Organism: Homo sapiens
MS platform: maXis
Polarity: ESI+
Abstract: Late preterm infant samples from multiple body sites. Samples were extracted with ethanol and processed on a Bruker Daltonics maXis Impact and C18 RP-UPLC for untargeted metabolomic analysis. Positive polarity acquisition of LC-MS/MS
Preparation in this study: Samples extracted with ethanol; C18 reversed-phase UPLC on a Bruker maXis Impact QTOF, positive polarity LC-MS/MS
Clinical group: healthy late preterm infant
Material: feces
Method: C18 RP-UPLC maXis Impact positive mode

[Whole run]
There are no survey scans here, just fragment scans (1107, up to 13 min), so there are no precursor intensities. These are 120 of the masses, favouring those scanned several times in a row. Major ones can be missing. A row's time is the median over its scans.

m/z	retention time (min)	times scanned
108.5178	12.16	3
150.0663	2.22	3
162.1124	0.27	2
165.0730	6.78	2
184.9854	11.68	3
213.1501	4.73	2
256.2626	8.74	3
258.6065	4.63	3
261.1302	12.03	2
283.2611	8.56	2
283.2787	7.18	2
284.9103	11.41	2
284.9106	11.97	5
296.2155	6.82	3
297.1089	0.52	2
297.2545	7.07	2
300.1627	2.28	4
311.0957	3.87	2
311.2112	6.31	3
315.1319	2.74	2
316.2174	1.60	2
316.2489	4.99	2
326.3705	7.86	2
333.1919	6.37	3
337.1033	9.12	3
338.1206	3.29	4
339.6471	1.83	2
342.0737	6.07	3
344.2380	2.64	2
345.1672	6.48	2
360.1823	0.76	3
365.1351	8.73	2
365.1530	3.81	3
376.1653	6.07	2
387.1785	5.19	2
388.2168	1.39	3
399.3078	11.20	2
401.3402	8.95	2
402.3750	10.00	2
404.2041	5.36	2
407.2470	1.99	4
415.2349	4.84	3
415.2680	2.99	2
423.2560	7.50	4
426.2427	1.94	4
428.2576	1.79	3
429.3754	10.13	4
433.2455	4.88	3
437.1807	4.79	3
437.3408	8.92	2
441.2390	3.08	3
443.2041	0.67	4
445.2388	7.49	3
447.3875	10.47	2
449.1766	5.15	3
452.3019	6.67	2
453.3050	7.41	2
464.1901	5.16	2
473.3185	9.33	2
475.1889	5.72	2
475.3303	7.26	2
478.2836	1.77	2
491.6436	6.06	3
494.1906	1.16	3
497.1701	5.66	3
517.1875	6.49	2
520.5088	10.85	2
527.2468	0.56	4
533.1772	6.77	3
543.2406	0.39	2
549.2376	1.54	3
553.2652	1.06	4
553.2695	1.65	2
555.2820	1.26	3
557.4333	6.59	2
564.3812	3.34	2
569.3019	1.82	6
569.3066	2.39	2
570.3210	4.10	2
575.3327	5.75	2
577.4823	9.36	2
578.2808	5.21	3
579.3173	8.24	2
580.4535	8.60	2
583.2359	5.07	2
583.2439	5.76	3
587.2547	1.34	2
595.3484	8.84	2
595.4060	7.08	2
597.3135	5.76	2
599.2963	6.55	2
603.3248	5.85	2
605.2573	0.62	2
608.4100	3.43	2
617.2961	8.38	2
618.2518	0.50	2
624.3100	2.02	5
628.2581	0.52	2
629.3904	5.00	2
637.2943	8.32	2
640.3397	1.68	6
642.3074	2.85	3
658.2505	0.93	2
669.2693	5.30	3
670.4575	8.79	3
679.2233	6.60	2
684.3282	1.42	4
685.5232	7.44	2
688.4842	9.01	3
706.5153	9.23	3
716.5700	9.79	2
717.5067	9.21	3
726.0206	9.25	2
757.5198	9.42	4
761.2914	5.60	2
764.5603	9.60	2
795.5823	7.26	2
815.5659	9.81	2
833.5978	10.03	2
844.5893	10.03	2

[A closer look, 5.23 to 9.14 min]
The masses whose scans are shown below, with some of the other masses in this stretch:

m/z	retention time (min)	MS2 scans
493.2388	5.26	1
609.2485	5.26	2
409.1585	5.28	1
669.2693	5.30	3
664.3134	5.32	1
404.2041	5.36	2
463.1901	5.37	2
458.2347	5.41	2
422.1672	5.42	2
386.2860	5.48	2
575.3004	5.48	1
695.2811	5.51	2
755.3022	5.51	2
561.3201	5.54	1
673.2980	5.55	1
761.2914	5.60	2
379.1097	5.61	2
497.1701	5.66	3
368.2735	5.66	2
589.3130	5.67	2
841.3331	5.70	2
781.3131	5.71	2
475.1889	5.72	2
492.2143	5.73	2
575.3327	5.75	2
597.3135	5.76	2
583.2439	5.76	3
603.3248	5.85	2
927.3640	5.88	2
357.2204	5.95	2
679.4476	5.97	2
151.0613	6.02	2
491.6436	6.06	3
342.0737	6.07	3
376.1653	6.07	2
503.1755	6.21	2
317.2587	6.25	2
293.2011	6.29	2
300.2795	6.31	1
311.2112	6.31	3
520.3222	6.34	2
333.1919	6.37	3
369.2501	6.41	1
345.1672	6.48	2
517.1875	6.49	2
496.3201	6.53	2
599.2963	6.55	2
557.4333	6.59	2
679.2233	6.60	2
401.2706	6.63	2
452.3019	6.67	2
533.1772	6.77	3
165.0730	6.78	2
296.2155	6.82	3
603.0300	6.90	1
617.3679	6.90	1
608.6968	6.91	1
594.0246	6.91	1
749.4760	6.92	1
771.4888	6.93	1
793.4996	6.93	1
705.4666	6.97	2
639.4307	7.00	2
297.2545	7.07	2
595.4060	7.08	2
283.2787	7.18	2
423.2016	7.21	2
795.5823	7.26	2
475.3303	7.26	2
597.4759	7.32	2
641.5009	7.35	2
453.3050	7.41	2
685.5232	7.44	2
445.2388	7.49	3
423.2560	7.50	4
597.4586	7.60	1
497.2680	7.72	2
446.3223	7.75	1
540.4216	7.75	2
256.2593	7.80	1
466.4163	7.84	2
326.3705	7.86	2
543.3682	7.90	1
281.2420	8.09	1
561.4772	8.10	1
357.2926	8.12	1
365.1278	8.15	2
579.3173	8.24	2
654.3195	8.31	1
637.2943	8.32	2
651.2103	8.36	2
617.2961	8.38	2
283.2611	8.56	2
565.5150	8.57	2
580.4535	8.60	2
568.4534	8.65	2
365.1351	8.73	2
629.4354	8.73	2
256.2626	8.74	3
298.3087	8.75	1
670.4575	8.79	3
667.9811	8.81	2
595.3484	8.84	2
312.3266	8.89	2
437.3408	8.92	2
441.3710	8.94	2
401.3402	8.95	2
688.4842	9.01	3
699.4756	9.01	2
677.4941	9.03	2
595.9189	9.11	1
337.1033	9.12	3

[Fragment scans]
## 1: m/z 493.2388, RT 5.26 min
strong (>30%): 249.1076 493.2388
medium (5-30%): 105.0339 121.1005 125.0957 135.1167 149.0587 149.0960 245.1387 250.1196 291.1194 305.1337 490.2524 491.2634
Best ion formula, uncertain: C24H38NaO9+. A better scan would help confirm this. Estimated probability 0.69.
Peak assignments:
  105.0339: C7H5O+
  135.1167: C10H15+
  149.0960: C10H13O+
  249.1076: C12H18NaO4+
  291.1194: C14H20NaO5+
  305.1337: C15H22NaO5+
  493.2388: C24H38NaO9+ (precursor)

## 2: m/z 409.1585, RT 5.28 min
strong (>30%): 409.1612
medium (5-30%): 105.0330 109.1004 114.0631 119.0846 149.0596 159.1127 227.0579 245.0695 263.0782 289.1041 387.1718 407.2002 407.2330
Best ion formula, uncertain: C22H26NaO6+. A better scan would help confirm this.

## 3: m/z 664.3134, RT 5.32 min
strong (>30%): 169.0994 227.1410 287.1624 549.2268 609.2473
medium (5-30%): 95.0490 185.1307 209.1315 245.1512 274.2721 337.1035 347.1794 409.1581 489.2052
Best ion formula, uncertain: C30H50NO15+. Another ion of the same compound would help confirm this. Estimated probability 0.63.
Peak assignments:
  95.0490: C6H7O+
  169.0994: C13H13+
  185.1307: C14H17+
  209.1315: C16H17+
  227.1410: C16H19O+
  245.1512: C16H21O2+
  274.2721: C16H36NO2+
  287.1624: C18H23O3+
  347.1794: C27H23+

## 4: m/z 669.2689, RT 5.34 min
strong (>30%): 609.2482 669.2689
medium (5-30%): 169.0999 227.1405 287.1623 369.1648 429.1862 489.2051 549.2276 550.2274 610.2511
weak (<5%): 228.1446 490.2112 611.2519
Best ion formula, uncertain: C30H46NaO15+. A better scan would help confirm this. Estimated probability 0.70.
Peak assignments:
  369.1648: C20H26NaO5+
  429.1862: C22H30NaO7+
  489.2051: C24H34NaO9+
  609.2482: C28H42NaO13+
  669.2689: C30H46NaO15+ (precursor)

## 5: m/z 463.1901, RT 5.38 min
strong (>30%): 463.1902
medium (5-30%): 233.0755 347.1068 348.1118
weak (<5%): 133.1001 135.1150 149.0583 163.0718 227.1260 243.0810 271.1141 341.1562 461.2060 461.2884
Likely formula C22H32O9 ([M+Na]+, ion C22H32NaO9+). Estimated probability 0.86.
Peak assignments:
  347.1068: C16H20NaO7+
  463.1902: C22H32NaO9+ (precursor)

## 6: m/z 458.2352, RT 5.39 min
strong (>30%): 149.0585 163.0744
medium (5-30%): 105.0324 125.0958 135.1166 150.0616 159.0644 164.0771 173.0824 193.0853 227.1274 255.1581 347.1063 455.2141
Elutes with scan 5, and together they fit one molecule, C22H32O9, as [M+Na]+ there and [M+NH4]+ here. So this ion is probably C22H36NO9+.
Peak assignments:
  105.0324: C7H5O+
  125.0958: C8H13O+
  135.1166: C10H15+
  149.0585: C9H9O2+
  159.0644: C7H11O4+
  163.0744: C10H11O2+
  173.0824: C8H13O4+
  193.0853: C11H13O3+
  227.1274: C12H19O4+
  255.1581: C14H23O4+

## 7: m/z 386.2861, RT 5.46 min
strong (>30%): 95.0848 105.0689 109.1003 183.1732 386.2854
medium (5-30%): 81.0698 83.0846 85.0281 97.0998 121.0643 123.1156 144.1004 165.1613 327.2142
Likely formula C21H39NO5 ([M+H]+, ion C21H40NO5+). Estimated probability 0.83.
Peak assignments:
  81.0698: C6H9+
  83.0846: C6H11+
  85.0281: C4H5O2+
  95.0848: C7H11+
  97.0998: C7H13+
  105.0689: C8H9+
  109.1003: C8H13+
  121.0643: C8H9O+
  123.1156: C9H15+
  144.1004: C7H14NO2+
  183.1732: C12H23O+
  327.2142: C18H31O5+

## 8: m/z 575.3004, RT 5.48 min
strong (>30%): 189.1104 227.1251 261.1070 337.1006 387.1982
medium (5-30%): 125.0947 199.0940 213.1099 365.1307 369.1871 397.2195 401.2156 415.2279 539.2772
Best ion formula, uncertain: C28H47O12+. Some main peaks are unassigned, so the spectrum may be mixed.

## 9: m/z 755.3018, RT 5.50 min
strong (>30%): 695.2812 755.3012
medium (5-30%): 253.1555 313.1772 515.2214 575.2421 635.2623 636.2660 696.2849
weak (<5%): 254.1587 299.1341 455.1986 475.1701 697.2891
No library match. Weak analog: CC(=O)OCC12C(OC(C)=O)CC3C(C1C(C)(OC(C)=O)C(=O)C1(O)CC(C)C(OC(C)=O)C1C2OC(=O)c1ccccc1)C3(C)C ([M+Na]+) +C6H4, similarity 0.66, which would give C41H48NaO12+. Formula: undetermined. Mass differences fit C2H4O2 to 695.2812, C6H12O6 to 575.2421.

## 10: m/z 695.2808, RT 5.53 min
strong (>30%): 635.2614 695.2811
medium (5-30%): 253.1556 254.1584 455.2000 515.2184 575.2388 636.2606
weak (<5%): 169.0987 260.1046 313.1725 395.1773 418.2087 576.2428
Best ion formula, uncertain: C32H48NaO15+. A better scan would help confirm this. Estimated probability 0.71.
Peak assignments:
  253.1556: C16H22NaO+
  455.2000: C24H32NaO7+
  515.2184: C24H35O12+
  575.2388: C26H39O14+
  635.2614: C30H44NaO13+
  695.2811: C32H48NaO15+ (precursor)

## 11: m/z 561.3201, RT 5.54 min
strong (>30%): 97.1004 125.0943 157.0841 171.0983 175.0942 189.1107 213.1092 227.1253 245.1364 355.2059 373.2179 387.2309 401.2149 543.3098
Best ion formula, uncertain: C28H49O11+.
Peak assignments:
  97.1004: C7H13+
  125.0943: C8H13O+
  189.1107: C9H17O4+
  227.1253: C12H19O4+
  245.1364: C12H21O5+
  373.2179: C19H33O7+
  401.2149: C20H33O8+

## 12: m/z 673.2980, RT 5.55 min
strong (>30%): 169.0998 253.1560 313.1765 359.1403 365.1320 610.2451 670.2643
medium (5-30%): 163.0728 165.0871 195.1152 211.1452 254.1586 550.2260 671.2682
Best ion formula, uncertain: C32H49O15+. Another ion of the same compound would help confirm this. Estimated probability 0.74.
Peak assignments:
  169.0998: C13H13+
  195.1152: C15H15+
  253.1560: C18H21O+
  313.1765: C20H25O3+
  359.1403: C27H19O+

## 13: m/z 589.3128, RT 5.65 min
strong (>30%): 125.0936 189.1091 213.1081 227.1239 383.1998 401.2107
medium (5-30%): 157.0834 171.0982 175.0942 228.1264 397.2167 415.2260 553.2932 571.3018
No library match. Formula: undetermined. Mass differences fit H2O to 571.3018, 2 H2O to 553.2932.

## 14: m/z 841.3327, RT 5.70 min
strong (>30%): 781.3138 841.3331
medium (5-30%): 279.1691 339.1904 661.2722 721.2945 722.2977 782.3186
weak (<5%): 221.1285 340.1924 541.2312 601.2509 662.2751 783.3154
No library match. Formula: undetermined. Mass differences fit C2H4O2 to 781.3138, C6H12O6 to 661.2722.

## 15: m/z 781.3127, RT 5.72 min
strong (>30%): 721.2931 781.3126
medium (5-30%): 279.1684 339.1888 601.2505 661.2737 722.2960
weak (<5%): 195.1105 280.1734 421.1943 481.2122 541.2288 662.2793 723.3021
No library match. Formula: undetermined. Mass differences fit C2H4O2 to 721.2931, C6H12O6 to 601.2505.

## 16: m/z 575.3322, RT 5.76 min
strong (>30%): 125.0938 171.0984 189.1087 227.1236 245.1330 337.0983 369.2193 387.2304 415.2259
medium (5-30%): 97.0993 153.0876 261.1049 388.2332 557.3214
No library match. Formula: undetermined. Mass differences fit H2O to 557.3214.

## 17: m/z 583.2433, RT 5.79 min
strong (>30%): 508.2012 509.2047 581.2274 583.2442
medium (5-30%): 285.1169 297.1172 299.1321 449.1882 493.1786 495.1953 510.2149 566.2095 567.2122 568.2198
Best ion formula, uncertain: C33H33N4O6+. The selected precursor is its M+2 isotope peak. Estimated probability 0.56.

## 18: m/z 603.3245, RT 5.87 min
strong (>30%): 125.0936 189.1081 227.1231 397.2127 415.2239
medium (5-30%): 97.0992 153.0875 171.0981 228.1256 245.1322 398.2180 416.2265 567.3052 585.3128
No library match. Formula: undetermined. Mass differences fit H2O to 585.3128, 2 H2O to 567.3052.

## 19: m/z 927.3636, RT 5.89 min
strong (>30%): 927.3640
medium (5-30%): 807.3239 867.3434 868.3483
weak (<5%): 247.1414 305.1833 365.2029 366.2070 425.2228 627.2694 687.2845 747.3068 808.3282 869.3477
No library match. Formula: undetermined. Mass differences fit C2H4O2 to 867.3434, C6H12O6 to 747.3068.

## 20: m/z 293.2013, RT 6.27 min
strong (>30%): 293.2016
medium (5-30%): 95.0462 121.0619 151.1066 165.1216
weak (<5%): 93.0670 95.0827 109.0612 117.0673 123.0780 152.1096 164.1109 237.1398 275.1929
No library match. Formula: undetermined. Mass differences fit C4H8 to 237.1398.

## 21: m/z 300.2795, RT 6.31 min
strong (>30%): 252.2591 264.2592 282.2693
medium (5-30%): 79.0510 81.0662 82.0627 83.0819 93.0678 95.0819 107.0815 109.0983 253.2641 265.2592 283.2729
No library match. Formula: undetermined. Mass differences fit H2O to 282.2693, 2 H2O to 264.2592.

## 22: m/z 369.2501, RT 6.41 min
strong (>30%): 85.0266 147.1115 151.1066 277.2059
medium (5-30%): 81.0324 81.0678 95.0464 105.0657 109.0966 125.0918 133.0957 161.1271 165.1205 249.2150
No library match. Tentative formulas, best first: C18H33N4O4+, score 0.35; C16H38N2O5P+, score 0.15. Fragments with one fitting formula: 147.1115 C6H15N2O2+, 133.0957 C5H13N2O2+.

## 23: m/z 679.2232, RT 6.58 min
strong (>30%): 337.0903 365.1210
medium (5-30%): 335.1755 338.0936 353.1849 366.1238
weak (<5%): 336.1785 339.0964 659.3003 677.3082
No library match. Tentative formulas, best first: C27H39N2O18+, score 0.10.

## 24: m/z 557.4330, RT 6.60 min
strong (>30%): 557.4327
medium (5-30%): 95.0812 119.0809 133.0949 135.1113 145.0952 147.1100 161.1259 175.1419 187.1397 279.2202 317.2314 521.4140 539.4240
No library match. Formula: undetermined. Mass differences fit H2O to 539.4240, 2 H2O to 521.4140. Fragments with one fitting formula: 135.1113 C5H15N2O2+.

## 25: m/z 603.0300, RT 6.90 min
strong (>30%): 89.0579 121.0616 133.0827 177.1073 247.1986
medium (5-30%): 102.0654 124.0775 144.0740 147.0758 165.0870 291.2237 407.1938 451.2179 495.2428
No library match. Formula: undetermined. Fragments with one fitting formula: 124.0775 C7H10NO+, 89.0579 C4H9O2+. Often a marker: 89.0579 (polyethylene glycol unit); isomers are possible.

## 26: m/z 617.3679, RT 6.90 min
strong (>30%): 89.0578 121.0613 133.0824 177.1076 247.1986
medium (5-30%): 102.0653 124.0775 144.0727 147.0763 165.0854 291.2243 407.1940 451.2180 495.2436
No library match. Formula: undetermined. Fragments with one fitting formula: 124.0775 C7H10NO+.

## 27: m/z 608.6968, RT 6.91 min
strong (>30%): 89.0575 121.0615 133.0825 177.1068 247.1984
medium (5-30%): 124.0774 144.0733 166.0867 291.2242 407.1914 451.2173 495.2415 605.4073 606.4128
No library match. Formula: undetermined. Fragments with one fitting formula: 124.0774 C7H10NO+.

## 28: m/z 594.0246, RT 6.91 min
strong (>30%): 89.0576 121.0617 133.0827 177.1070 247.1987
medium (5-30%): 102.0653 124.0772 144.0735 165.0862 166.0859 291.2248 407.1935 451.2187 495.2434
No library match. Formula: undetermined.

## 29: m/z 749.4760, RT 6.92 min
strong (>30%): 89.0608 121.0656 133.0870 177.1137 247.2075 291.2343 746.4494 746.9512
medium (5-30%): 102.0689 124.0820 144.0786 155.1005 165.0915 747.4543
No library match. Formula: undetermined. Fragments with one fitting formula: 89.0608 C4H9O2+. Often a marker: 89.0608 (polyethylene glycol unit); isomers are possible.

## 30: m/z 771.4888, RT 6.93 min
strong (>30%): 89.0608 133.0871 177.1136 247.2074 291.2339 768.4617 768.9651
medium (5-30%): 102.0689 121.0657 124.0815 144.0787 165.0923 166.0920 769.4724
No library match. Formula: undetermined. Fragments with one fitting formula: 89.0608 C4H9O2+. Often a marker: 89.0608 (polyethylene glycol unit); isomers are possible.

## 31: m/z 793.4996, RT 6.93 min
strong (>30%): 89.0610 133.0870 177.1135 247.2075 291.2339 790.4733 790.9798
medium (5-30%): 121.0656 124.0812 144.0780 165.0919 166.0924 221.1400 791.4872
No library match. Formula: undetermined. Fragments with one fitting formula: 89.0610 C4H9O2+. Often a marker: 89.0610 (polyethylene glycol unit); isomers are possible.

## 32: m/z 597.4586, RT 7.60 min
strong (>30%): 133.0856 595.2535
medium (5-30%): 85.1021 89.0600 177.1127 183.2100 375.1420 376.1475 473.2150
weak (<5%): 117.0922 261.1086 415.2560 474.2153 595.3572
Best ion formula, uncertain: C31H65O10+. A better scan would help confirm this. Some main peaks are unassigned, so the spectrum may be mixed.

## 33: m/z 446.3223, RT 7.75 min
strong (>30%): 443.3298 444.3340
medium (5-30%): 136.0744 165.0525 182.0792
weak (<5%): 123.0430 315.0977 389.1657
The ion is C27H44NO4+. Some main peaks are unassigned, so the spectrum may be mixed.

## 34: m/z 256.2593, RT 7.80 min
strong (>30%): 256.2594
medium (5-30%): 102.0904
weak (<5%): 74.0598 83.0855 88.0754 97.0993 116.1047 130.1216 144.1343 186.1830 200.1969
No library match. Formula: undetermined. Mass differences fit C4H8 to 200.1969. Fragments with one fitting formula: 97.0993 C7H13+.

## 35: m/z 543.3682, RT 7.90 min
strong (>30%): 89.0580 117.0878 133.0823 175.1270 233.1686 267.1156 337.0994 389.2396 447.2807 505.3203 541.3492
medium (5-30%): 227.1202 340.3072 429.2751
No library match. Formula: undetermined. Fragments with one fitting formula: 89.0580 C4H9O2+. Often a marker: 89.0580 (polyethylene glycol unit); isomers are possible.

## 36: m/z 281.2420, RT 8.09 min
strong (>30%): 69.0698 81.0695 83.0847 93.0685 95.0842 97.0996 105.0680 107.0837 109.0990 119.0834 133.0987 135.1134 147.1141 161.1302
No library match. Formula: undetermined. Fragments with one fitting formula: 69.0698 C5H9+.

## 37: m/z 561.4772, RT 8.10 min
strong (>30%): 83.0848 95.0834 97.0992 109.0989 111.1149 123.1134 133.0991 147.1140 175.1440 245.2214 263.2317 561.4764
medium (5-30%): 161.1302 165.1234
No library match. Formula: undetermined. Fragments with one fitting formula: 83.0848 C6H11+.

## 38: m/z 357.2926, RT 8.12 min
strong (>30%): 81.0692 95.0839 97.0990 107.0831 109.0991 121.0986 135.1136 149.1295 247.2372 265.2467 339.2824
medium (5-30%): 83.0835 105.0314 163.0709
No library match. Formula: undetermined. Mass differences fit H2O to 339.2824.

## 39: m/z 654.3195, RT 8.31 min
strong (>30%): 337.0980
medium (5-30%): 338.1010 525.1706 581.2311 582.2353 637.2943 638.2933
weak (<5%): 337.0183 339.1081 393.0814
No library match. Tentative formulas, best first: C31H48N3O12+, score 0.26; C38H44N3O7+, score 0.11. Mass differences fit NH3 to 637.2943.

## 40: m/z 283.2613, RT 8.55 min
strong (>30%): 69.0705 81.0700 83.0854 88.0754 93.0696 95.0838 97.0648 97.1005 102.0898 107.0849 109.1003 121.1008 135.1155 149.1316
Likely formula C18H34O2 ([M+H]+, ion C18H35O2+). Estimated probability 0.84.
Peak assignments:
  69.0705: C5H9+
  81.0700: C6H9+
  83.0854: C6H11+
  93.0696: C7H9+
  95.0838: C7H11+
  97.0648: C6H9O+
  97.1005: C7H13+
  107.0849: C8H11+
  109.1003: C8H13+
  121.1008: C9H13+
  135.1155: C10H15+
  149.1316: C11H17+

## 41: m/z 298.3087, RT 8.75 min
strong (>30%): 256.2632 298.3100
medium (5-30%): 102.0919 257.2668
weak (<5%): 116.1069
Likely formula C19H39NO ([M+H]+, ion C19H40NO+). Estimated probability 0.99. Likely class: Fatty Acyls.
Peak assignments:
  102.0919: C5H12NO+
  116.1069: C6H14NO+
  256.2632: C16H34NO+
  298.3100: C19H40NO+ (precursor)
Ranked candidates for C19H39NO [M+H]+:
  0.15 Hexadecanoic acid propylamide, CCCCCCCCCCCCCCCC(=O)NCCC
  0.09 Palmitoylisopropylamide, CCCCCCCCCCCCCCCC(=O)NC(C)C
  0.76 other

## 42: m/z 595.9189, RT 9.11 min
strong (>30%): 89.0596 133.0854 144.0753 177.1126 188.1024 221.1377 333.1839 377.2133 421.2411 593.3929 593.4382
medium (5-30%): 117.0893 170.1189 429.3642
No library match. Formula: undetermined. Fragments with one fitting formula: 144.0753 C5H10N3O2+, 89.0596 C4H9O2+. Often a marker: 89.0596 (polyethylene glycol unit); isomers are possible.

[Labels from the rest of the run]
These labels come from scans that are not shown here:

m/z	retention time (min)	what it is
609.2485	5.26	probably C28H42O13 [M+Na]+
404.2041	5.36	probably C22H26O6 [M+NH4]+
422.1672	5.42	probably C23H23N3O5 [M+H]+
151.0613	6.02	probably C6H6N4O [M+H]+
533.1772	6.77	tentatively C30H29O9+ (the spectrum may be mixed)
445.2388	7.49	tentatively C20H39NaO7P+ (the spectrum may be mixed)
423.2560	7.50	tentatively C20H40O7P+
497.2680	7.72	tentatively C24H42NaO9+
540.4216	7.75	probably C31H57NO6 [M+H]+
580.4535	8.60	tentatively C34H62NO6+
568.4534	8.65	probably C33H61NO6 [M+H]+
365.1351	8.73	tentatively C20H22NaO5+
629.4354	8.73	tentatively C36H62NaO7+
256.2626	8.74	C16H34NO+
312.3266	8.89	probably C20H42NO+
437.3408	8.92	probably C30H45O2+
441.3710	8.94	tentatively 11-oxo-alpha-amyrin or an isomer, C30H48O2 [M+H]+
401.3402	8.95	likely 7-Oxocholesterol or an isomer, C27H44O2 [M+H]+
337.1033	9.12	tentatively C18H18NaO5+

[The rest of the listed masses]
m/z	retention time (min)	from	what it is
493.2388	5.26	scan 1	tentatively C24H38NaO9+
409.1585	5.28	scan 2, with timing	probably [M+Na]+ of the molecule that gives 404.2041 (C22H26O6)
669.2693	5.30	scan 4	tentatively C30H46NaO15+
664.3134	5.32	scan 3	tentatively C30H50NO15+
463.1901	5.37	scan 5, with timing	probably [M+Na]+ of the molecule that gives 458.2347 (C22H32O9)
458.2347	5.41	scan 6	probably C22H32O9 [M+NH4]+
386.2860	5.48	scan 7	probably C21H39NO5 [M+H]+
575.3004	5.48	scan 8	tentatively C28H47O12+ (the spectrum may be mixed)
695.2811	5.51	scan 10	tentatively C32H48NaO15+
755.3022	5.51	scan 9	unknown
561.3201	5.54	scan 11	tentatively C28H49O11+
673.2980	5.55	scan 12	tentatively C32H49O15+
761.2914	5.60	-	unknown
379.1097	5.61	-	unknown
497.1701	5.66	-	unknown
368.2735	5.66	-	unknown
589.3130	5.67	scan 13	unknown
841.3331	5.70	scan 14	unknown
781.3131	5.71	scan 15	unknown
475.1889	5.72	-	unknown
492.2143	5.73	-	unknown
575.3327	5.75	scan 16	unknown
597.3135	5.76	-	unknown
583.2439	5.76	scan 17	perhaps an isotope peak of C33H33N4O6+
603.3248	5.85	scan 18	unknown
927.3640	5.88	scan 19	unknown
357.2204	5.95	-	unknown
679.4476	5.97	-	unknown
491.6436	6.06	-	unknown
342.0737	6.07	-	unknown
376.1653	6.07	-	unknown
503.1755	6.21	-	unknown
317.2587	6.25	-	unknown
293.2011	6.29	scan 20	unknown
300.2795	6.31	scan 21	unknown
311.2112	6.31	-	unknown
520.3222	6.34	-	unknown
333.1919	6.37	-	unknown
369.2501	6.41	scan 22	unknown
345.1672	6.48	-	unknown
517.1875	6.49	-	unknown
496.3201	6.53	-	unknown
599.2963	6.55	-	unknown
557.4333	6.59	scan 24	unknown
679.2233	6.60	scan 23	unknown
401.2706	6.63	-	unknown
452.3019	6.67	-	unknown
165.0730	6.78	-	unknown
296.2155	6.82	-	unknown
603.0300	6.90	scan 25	unknown
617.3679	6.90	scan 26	unknown
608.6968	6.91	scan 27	unknown
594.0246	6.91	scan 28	unknown
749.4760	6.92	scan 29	unknown
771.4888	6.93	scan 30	unknown
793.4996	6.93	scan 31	unknown
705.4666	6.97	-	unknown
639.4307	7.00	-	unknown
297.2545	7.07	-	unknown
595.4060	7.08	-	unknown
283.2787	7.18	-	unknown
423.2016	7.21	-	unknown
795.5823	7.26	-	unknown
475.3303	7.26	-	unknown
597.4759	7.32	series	likely an ethoxylated polymer, in a series 44.026 Da apart in neutral mass
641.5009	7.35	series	likely an ethoxylated polymer, in a series 44.026 Da apart in neutral mass
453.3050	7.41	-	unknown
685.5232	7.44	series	likely an ethoxylated polymer, in a series 44.026 Da apart in neutral mass
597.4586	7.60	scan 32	tentatively C31H65O10+ (the spectrum may be mixed)
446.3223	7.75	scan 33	probably C27H44NO4+ (the spectrum may be mixed)
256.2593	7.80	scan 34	unknown
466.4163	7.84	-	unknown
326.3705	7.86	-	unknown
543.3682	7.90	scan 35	unknown
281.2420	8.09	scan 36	unknown
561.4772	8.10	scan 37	unknown
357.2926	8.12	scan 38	unknown
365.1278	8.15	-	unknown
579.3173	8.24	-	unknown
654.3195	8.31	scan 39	unknown
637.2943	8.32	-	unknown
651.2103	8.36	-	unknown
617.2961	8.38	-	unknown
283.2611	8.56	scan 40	probably C18H34O2 [M+H]+
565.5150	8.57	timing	probably [2M+H]+ of the molecule that gives 283.2611 (C18H34O2)
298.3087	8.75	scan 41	probably C19H39NO [M+H]+
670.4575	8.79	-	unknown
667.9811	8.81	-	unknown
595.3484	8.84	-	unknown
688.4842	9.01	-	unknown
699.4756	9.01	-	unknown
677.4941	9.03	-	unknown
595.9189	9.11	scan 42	unknown

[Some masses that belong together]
- At 5.36 min, 2 masses probably come from one molecule, C22H26O6: 404.2041 [M+NH4]+ and 409.1585 [M+Na]+.
- At 5.41 min, 2 masses probably come from one molecule, C22H32O9: 458.2347 [M+NH4]+ and 463.1901 [M+Na]+.
- At 8.56 min, 2 masses probably come from one molecule, C18H34O2: 283.2611 [M+H]+ and 565.5150 [2M+H]+.